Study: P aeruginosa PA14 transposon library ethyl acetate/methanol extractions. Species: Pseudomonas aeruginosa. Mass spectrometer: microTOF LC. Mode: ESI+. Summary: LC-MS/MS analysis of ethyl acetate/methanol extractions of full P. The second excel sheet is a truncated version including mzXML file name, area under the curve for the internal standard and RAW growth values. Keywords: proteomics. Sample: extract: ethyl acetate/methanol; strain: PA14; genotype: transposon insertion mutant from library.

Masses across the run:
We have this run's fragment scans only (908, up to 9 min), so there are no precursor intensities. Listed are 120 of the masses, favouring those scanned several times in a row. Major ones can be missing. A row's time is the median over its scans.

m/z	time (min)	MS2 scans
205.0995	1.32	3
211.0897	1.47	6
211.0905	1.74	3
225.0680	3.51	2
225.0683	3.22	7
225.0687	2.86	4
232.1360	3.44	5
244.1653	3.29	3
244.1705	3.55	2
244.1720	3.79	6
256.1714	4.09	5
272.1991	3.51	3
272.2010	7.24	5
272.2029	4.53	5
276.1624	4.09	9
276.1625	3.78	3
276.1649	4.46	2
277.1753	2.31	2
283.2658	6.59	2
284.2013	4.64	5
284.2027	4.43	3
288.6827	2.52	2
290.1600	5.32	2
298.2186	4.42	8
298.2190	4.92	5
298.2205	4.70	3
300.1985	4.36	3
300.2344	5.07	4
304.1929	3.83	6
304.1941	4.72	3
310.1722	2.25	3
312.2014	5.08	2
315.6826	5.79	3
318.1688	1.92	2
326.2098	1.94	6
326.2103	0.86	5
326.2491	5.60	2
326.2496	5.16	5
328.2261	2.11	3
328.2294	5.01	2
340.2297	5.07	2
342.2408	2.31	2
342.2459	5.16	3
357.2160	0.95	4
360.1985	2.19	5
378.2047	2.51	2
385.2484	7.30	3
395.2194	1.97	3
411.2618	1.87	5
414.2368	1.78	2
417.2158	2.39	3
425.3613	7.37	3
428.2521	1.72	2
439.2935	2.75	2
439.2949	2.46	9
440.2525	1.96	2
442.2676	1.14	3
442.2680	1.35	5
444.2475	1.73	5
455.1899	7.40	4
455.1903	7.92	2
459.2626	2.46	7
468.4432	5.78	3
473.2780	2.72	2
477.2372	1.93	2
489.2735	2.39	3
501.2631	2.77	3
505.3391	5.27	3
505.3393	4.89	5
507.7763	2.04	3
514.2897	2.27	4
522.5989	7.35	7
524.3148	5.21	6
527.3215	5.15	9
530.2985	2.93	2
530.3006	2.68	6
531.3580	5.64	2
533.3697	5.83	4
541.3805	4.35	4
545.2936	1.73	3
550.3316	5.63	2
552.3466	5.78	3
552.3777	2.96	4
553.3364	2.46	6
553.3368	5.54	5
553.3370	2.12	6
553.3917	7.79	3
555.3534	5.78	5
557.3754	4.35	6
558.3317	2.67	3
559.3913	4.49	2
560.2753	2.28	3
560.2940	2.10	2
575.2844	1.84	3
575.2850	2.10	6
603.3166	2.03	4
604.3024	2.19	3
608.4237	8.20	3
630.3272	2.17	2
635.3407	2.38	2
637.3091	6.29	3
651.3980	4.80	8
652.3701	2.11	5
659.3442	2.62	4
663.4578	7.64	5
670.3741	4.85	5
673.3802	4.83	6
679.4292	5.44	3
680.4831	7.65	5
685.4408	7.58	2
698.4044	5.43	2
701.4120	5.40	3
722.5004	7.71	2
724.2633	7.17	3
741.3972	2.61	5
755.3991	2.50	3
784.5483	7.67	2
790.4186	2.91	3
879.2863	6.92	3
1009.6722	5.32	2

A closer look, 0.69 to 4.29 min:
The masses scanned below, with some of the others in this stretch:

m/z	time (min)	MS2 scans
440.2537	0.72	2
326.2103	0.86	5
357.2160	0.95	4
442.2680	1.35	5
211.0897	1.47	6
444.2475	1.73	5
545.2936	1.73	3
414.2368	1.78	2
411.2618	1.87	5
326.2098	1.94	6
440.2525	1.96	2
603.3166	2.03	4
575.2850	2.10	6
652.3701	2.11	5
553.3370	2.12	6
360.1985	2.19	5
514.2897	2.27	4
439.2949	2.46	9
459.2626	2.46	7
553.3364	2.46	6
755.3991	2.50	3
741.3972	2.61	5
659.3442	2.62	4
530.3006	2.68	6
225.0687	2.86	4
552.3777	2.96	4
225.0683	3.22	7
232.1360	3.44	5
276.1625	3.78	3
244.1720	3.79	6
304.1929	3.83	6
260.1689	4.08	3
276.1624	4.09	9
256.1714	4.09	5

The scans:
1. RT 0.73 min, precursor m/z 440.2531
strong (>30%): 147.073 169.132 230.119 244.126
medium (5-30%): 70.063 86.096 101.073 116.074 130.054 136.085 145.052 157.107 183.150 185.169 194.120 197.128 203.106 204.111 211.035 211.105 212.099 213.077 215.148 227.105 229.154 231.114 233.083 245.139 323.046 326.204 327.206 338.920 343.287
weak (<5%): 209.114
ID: C20H34N5O6+; most likely C20H33N5O6 as [M+H]+. No structure assigned. Class: Polypeptides.
Ranked candidates for C20H33N5O6 [M+H]+: CC(C)C(NC(=O)C1CCCN1)C(=O)N1CCCC1C(=O)NC(CCC(N)=O)C(=O)O (in silico) (9%); CC(C)C(NC(=O)C1CCCN1)C(=O)NC(CCC(N)=O)C(=O)N1CCCC1C(=O)O (in silico) (4%); none of these (87%)
Assigned peaks: 231.114 C13H15N2O2+; 230.119 C14H16NO2+; 229.154 C11H21N2O3+; 215.148 C9H19N4O2+; 211.035 C8H7N2O5+; 209.114 C7H17N2O5+; 203.106 C13H15O2+; 197.128 C10H17N2O2+; 194.120 C11H16NO2+; 183.150 C10H19N2O+; 157.107 C6H13N4O+; 86.096 C5H12N+; 70.063 C4H8N+

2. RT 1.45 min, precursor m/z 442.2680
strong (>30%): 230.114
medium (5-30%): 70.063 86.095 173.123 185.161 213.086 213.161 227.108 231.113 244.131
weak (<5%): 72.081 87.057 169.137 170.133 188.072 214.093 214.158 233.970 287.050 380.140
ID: C20H36N5O6+; most likely C20H35N5O6 as [M+H]+. No structure assigned.
Ranked candidates for C20H35N5O6 [M+H]+: CCC(C)C(N)C(=O)NC(C(=O)N1CCCC1C(=O)NC(CC(N)=O)C(=O)O)C(C)C (in silico) (8%); CC(C)CC(N)C(=O)NC(C(=O)N1CCCC1C(=O)NC(CC(N)=O)C(=O)O)C(C)C (in silico) (4%); none of these (88%)
Assigned peaks: 244.131 C10H18N3O4+ (C10H18N2O2 lost); 231.113 C13H15N2O2+; 230.114 C9H16N3O4+; 227.108 C15H15O2+; 214.093 C7H12N5O3+; 213.161 C11H21N2O2+; 213.086 C9H13N2O4+; 86.095 C5H12N+; 70.063 C4H8N+

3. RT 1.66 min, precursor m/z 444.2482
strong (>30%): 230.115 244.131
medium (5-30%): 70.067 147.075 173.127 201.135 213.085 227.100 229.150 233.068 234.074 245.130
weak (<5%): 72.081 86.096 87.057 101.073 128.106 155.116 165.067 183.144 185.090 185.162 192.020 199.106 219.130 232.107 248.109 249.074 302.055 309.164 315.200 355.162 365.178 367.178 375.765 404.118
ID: C19H34N5O7+; most likely C19H33N5O7 as [M+H]+. No structure assigned.
Ranked candidates for C19H33N5O7 [M+H]+: CC(C)C(NC(=O)C(N)C(C)O)C(=O)N1CCCC1C(=O)NC(CCC(N)=O)C(=O)O (in silico) (8%); CCC(C)C(NC(=O)C(N)CO)C(=O)N1CCCC1C(=O)NC(CCC(N)=O)C(=O)O (in silico) (5%); none of these (87%)
Assigned peaks: 355.162 C15H23N4O6+ (C4H11NO lost); 230.115 C9H16N3O4+; 201.135 C8H17N4O2+; 165.067 C8H9N2O2+; 128.106 C7H14NO+; 72.081 C4H10N+; 70.067 C4H8N+

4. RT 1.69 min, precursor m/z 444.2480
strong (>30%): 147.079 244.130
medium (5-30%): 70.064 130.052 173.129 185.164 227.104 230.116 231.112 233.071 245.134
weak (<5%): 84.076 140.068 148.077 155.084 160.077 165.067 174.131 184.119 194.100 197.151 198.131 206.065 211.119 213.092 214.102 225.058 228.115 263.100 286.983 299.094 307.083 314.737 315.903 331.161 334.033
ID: C19H34N5O7+; most likely C19H33N5O7 as [M+H]+. No structure assigned.
Ranked candidates for C19H33N5O7 [M+H]+: CCC(C)C(NC(=O)C(N)CO)C(=O)N1CCCC1C(=O)NC(CCC(N)=O)C(=O)O (in silico) (9%); CC(C)CC(NC(=O)C(N)CO)C(=O)N1CCCC1C(=O)NC(CCC(N)=O)C(=O)O (in silico) (6%); none of these (85%)
Assigned peaks: 233.071 C15H9N2O+; 231.112 C13H15N2O2+; 185.164 C10H21N2O+; 173.129 C8H17N2O2+; 130.052 C5H8NO3+; 70.064 C4H8N+

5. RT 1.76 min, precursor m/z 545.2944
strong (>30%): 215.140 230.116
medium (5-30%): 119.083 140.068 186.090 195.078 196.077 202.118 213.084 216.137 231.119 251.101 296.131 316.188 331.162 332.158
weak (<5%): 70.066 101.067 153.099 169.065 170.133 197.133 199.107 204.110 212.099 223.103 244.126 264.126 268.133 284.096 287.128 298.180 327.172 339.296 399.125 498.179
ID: C23H41N6O9+; most likely C23H40N6O9 as [M+H]+. No structure assigned. Class: Carboxylic acids and derivatives.
Ranked candidates for C23H40N6O9 [M+H]+: CC(C)C(NC(=O)C1CCCN1C(=O)C(NC(=O)C(CCC(N)=O)NC(=O)C(N)C(C)O)C(C)O)C(=O)O (in silico) (22%); none of these (78%)
Assigned peaks: 332.158 C12H22N5O6+; 331.162 C13H23N4O6+; 264.126 C15H14N5+; 230.116 C14H16NO2+; 216.137 C14H18NO+; 215.140 C10H19N2O3+; 213.084 C4H13N4O6+; 202.118 C8H16N3O3+; 196.077 C13H10NO+; 195.078 C9H11N2O3+; 119.083 C4H11N2O2+

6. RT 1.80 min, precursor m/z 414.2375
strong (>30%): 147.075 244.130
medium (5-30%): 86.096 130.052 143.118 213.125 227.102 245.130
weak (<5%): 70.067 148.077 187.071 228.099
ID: C18H32N5O6+; most likely C18H31N5O6 as [M+H]+. No structure assigned. Class: Polypeptides.
Ranked candidates for C18H31N5O6 [M+H]+: CCC(C)C(NC(=O)CN)C(=O)N1CCCC1C(=O)NC(CCC(N)=O)C(=O)O (in silico) (11%); CC(C)CC(NC(=O)CN)C(=O)N1CCCC1C(=O)NC(CCC(N)=O)C(=O)O (in silico) (5%); none of these (84%)
Assigned peaks: 244.130 C10H18N3O4+ (C8H14N2O2 lost); 227.102 C10H15N2O4+ (C8H17N3O2 lost); 213.125 C10H17N2O3+; 147.075 C5H11N2O3+; 143.118 C7H15N2O+; 86.096 C5H12N+

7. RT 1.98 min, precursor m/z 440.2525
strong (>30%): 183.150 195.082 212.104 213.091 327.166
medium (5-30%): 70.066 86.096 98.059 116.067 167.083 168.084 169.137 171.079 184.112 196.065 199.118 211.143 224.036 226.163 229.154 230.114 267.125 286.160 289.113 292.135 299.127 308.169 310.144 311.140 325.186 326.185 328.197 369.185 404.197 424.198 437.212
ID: C20H34N5O6+; most likely C20H33N5O6 as [M+H]+. No structure assigned.
Ranked candidates for C20H33N5O6 [M+H]+: CC(C)CC(N)C(=O)N1CCCC1C(=O)NC(CC(N)=O)C(=O)N1CCCC1C(=O)O (in silico) (6%); CCC(C)C(N)C(=O)N1CCCC1C(=O)NC(CC(N)=O)C(=O)N1CCCC1C(=O)O (in silico) (4%); none of these (90%)
Assigned peaks: 328.197 C14H26N5O4+ (C6H8O2 lost); 327.166 C14H23N4O5+ (C6H11NO lost); 325.186 C15H25N4O4+ (C5H9NO2 lost); 311.140 C18H19N2O3+; 289.113 C10H17N4O6+ (C10H17N lost); 230.114 C9H16N3O4+; 229.154 C11H21N2O3+; 213.091 C14H13O2+; 199.118 C8H15N4O2+; 195.082 C14H11O+; 184.112 C13H14N+; 183.150 C10H19N2O+; 167.083 C8H11N2O2+; 98.059 C5H8NO+; 86.096 C5H12N+; 70.066 C4H8N+

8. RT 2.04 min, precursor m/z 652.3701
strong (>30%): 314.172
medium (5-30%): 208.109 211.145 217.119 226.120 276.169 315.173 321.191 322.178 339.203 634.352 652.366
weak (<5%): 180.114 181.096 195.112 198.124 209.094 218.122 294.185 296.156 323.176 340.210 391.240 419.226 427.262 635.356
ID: C30H50N7O9+; most likely C30H49N7O9 as [M+H]+. No structure assigned. Class: Polypeptides.
Ranked candidates for C30H49N7O9 [M+H]+: CC(C)CC(NC(=O)C1CCCN1C(=O)C(N)CCC(N)=O)C(=O)N1CCCC1C(=O)N1CCCC1C(=O)NC(C(=O)O)C(C)O (in silico) (16%); none of these (84%)
Assigned peaks: 652.366 C30H50N7O9+ precursor; 634.352 C30H48N7O8+ (H2O lost); 211.145 C11H19N2O2+; 208.109 C10H14N3O2+

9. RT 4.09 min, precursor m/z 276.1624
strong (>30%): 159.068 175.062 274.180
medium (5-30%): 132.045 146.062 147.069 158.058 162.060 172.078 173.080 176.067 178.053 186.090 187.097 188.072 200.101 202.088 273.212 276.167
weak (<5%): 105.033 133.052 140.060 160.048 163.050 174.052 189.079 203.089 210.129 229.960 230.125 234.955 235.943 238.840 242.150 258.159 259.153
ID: C16H22NO3+; most likely C16H21NO3 as [M+H]+. No structure assigned. A better scan would help confirm this.
Ranked candidates: 2-heptyl-1,3-dihydroxyquinolin-4-one, CCCCCCCc1c(O)c(=O)c2ccccc2n1O as [M+H]+ (11%); 1-hydroxy-2-(7-hydroxyheptyl)quinolin-1-ium-4-ol, OCCCCCCCc1cc(O)c2ccccc2[n+]1O as [M+H]+ (9%); 3-hydroxy-2-(7-hydroxyheptyl)-1H-quinolin-4-one, OCCCCCCCc1nc2ccccc2c(O)c1O as [M+H]+ (in silico) (9%); none of these (71%)
Assigned peaks: 202.088 C12H12NO2+ (C4H10O lost); 188.072 C11H10NO2+ (C5H12O lost); 186.090 C12H12NO+ (C4H10O2 lost); 146.062 C9H8NO+ (C7H14O2 lost); 132.045 C8H6NO+ (C8H16O2 lost)

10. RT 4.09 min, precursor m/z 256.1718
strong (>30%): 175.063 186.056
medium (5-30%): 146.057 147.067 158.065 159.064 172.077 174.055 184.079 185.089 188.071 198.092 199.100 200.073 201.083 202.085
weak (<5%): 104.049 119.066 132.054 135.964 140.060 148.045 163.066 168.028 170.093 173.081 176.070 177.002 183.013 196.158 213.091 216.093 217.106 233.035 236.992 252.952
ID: Likely calcium adduct ion: CaC13H28O2+. Possibly formed in the source.

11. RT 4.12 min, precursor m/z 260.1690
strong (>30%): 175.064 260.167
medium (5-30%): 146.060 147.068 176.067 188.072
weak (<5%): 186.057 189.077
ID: C16H22NO2+; most likely C16H21NO2 as [M+H]+. No structure assigned.
Ranked candidates for C16H21NO2 [M+H]+: 2-heptyl-3-hydroxy-4(1H)-Quinolone, CCCCCCCc1nc2ccccc2c(O)c1O (25%); none of these (75%)
Assigned peaks: 188.072 C11H10NO2+ (C5H12 lost); 146.060 C9H8NO+ (C7H14O lost)

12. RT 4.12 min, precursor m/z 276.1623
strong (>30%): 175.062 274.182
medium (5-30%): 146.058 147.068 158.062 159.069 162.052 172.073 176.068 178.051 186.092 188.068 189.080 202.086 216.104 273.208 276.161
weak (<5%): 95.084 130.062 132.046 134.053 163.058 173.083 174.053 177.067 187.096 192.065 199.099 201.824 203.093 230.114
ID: Ion formula C16H22NO3+; adduct and structure open. A better scan would help confirm this.

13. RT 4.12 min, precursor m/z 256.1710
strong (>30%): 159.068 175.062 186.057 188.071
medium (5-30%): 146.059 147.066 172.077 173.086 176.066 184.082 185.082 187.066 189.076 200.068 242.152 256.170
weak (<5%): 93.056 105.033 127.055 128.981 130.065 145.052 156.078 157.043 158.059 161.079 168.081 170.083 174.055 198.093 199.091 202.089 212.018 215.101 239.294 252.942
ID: Ion formula probably C17H22NO+. Possibly formed in the source. Some main peaks are unassigned, so the spectrum may be mixed.

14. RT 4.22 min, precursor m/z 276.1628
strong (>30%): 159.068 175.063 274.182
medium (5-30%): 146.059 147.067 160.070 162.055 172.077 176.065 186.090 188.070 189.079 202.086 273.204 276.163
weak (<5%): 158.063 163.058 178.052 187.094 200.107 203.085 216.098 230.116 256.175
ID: C16H22NO3+; most likely C16H21NO3 as [M+H]+. No structure assigned. Class: Quinolines and derivatives. A better scan would help confirm this.
Ranked candidates: 2-heptyl-1,3-dihydroxyquinolin-4-one, CCCCCCCc1c(O)c(=O)c2ccccc2n1O as [M+H]+ (11%); 1-hydroxy-2-(7-hydroxyheptyl)quinolin-1-ium-4-ol, OCCCCCCCc1cc(O)c2ccccc2[n+]1O as [M+H]+ (9%); 3-hydroxy-2-(7-hydroxyheptyl)-1H-quinolin-4-one, OCCCCCCCc1nc2ccccc2c(O)c1O as [M+H]+ (in silico) (9%); none of these (71%)
Assigned peaks: 202.086 C12H12NO2+ (C4H10O lost); 188.070 C11H10NO2+ (C5H12O lost); 186.090 C12H12NO+ (C4H10O2 lost); 172.077 C11H10NO+ (C5H12O2 lost); 162.055 C9H8NO2+ (C7H14O lost); 146.059 C9H8NO+ (C7H14O2 lost)

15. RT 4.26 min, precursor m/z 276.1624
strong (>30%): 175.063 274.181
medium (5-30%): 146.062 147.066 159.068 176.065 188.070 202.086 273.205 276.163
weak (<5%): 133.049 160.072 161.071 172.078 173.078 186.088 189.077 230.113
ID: C16H22NO3+; most likely C16H21NO3 as [M+H]+. No structure assigned.
Ranked candidates: 2-heptyl-1,3-dihydroxyquinolin-4-one, CCCCCCCc1c(O)c(=O)c2ccccc2n1O as [M+H]+ (14%); 1-hydroxy-2-(7-hydroxyheptyl)quinolin-1-ium-4-ol, OCCCCCCCc1cc(O)c2ccccc2[n+]1O as [M+H]+ (11%); 3-hydroxy-2-(7-hydroxyheptyl)-1H-quinolin-4-one, OCCCCCCCc1nc2ccccc2c(O)c1O as [M+H]+ (in silico) (11%); none of these (64%)
Assigned peaks: 202.086 C12H12NO2+ (C4H10O lost); 188.070 C11H10NO2+ (C5H12O lost)

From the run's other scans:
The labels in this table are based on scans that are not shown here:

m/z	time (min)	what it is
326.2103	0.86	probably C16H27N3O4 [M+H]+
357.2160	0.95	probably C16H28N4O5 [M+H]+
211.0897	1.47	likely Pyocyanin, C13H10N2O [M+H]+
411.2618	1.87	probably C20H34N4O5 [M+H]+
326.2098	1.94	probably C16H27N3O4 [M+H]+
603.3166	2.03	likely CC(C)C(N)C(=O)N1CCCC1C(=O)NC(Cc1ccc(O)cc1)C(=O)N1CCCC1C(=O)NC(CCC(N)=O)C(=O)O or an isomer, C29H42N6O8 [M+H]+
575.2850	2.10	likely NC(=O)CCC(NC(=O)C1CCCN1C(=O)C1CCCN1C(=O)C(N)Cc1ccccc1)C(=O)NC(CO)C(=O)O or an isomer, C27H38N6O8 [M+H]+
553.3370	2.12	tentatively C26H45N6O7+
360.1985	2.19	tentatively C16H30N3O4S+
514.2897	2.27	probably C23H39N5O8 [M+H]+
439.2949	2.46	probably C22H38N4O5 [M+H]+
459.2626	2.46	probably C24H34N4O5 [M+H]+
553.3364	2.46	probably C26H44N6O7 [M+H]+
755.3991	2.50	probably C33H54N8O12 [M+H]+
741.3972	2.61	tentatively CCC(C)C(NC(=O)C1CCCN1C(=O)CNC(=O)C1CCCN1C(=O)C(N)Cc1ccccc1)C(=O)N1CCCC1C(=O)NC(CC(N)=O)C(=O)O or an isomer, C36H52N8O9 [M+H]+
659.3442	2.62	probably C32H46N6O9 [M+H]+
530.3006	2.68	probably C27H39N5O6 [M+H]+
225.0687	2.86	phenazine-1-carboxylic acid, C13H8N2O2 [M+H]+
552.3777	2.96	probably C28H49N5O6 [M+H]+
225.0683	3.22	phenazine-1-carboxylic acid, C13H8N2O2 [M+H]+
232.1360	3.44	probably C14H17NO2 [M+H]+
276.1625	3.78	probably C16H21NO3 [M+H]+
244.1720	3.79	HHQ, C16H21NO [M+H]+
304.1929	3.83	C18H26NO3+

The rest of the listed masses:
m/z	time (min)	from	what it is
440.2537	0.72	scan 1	probably C20H33N5O6 [M+H]+
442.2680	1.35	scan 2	probably C20H35N5O6 [M+H]+
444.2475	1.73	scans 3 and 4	probably C19H33N5O7 [M+H]+
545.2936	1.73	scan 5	probably C23H40N6O9 [M+H]+
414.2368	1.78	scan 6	probably C18H31N5O6 [M+H]+
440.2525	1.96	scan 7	probably C20H33N5O6 [M+H]+
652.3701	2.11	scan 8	probably C30H49N7O9 [M+H]+
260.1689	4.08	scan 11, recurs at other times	probably C16H21NO2 [M+H]+ (perhaps background, or a peak's tail)
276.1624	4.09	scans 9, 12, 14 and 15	probably C16H21NO3 [M+H]+
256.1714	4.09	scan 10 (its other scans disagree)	probably a calcium adduct ion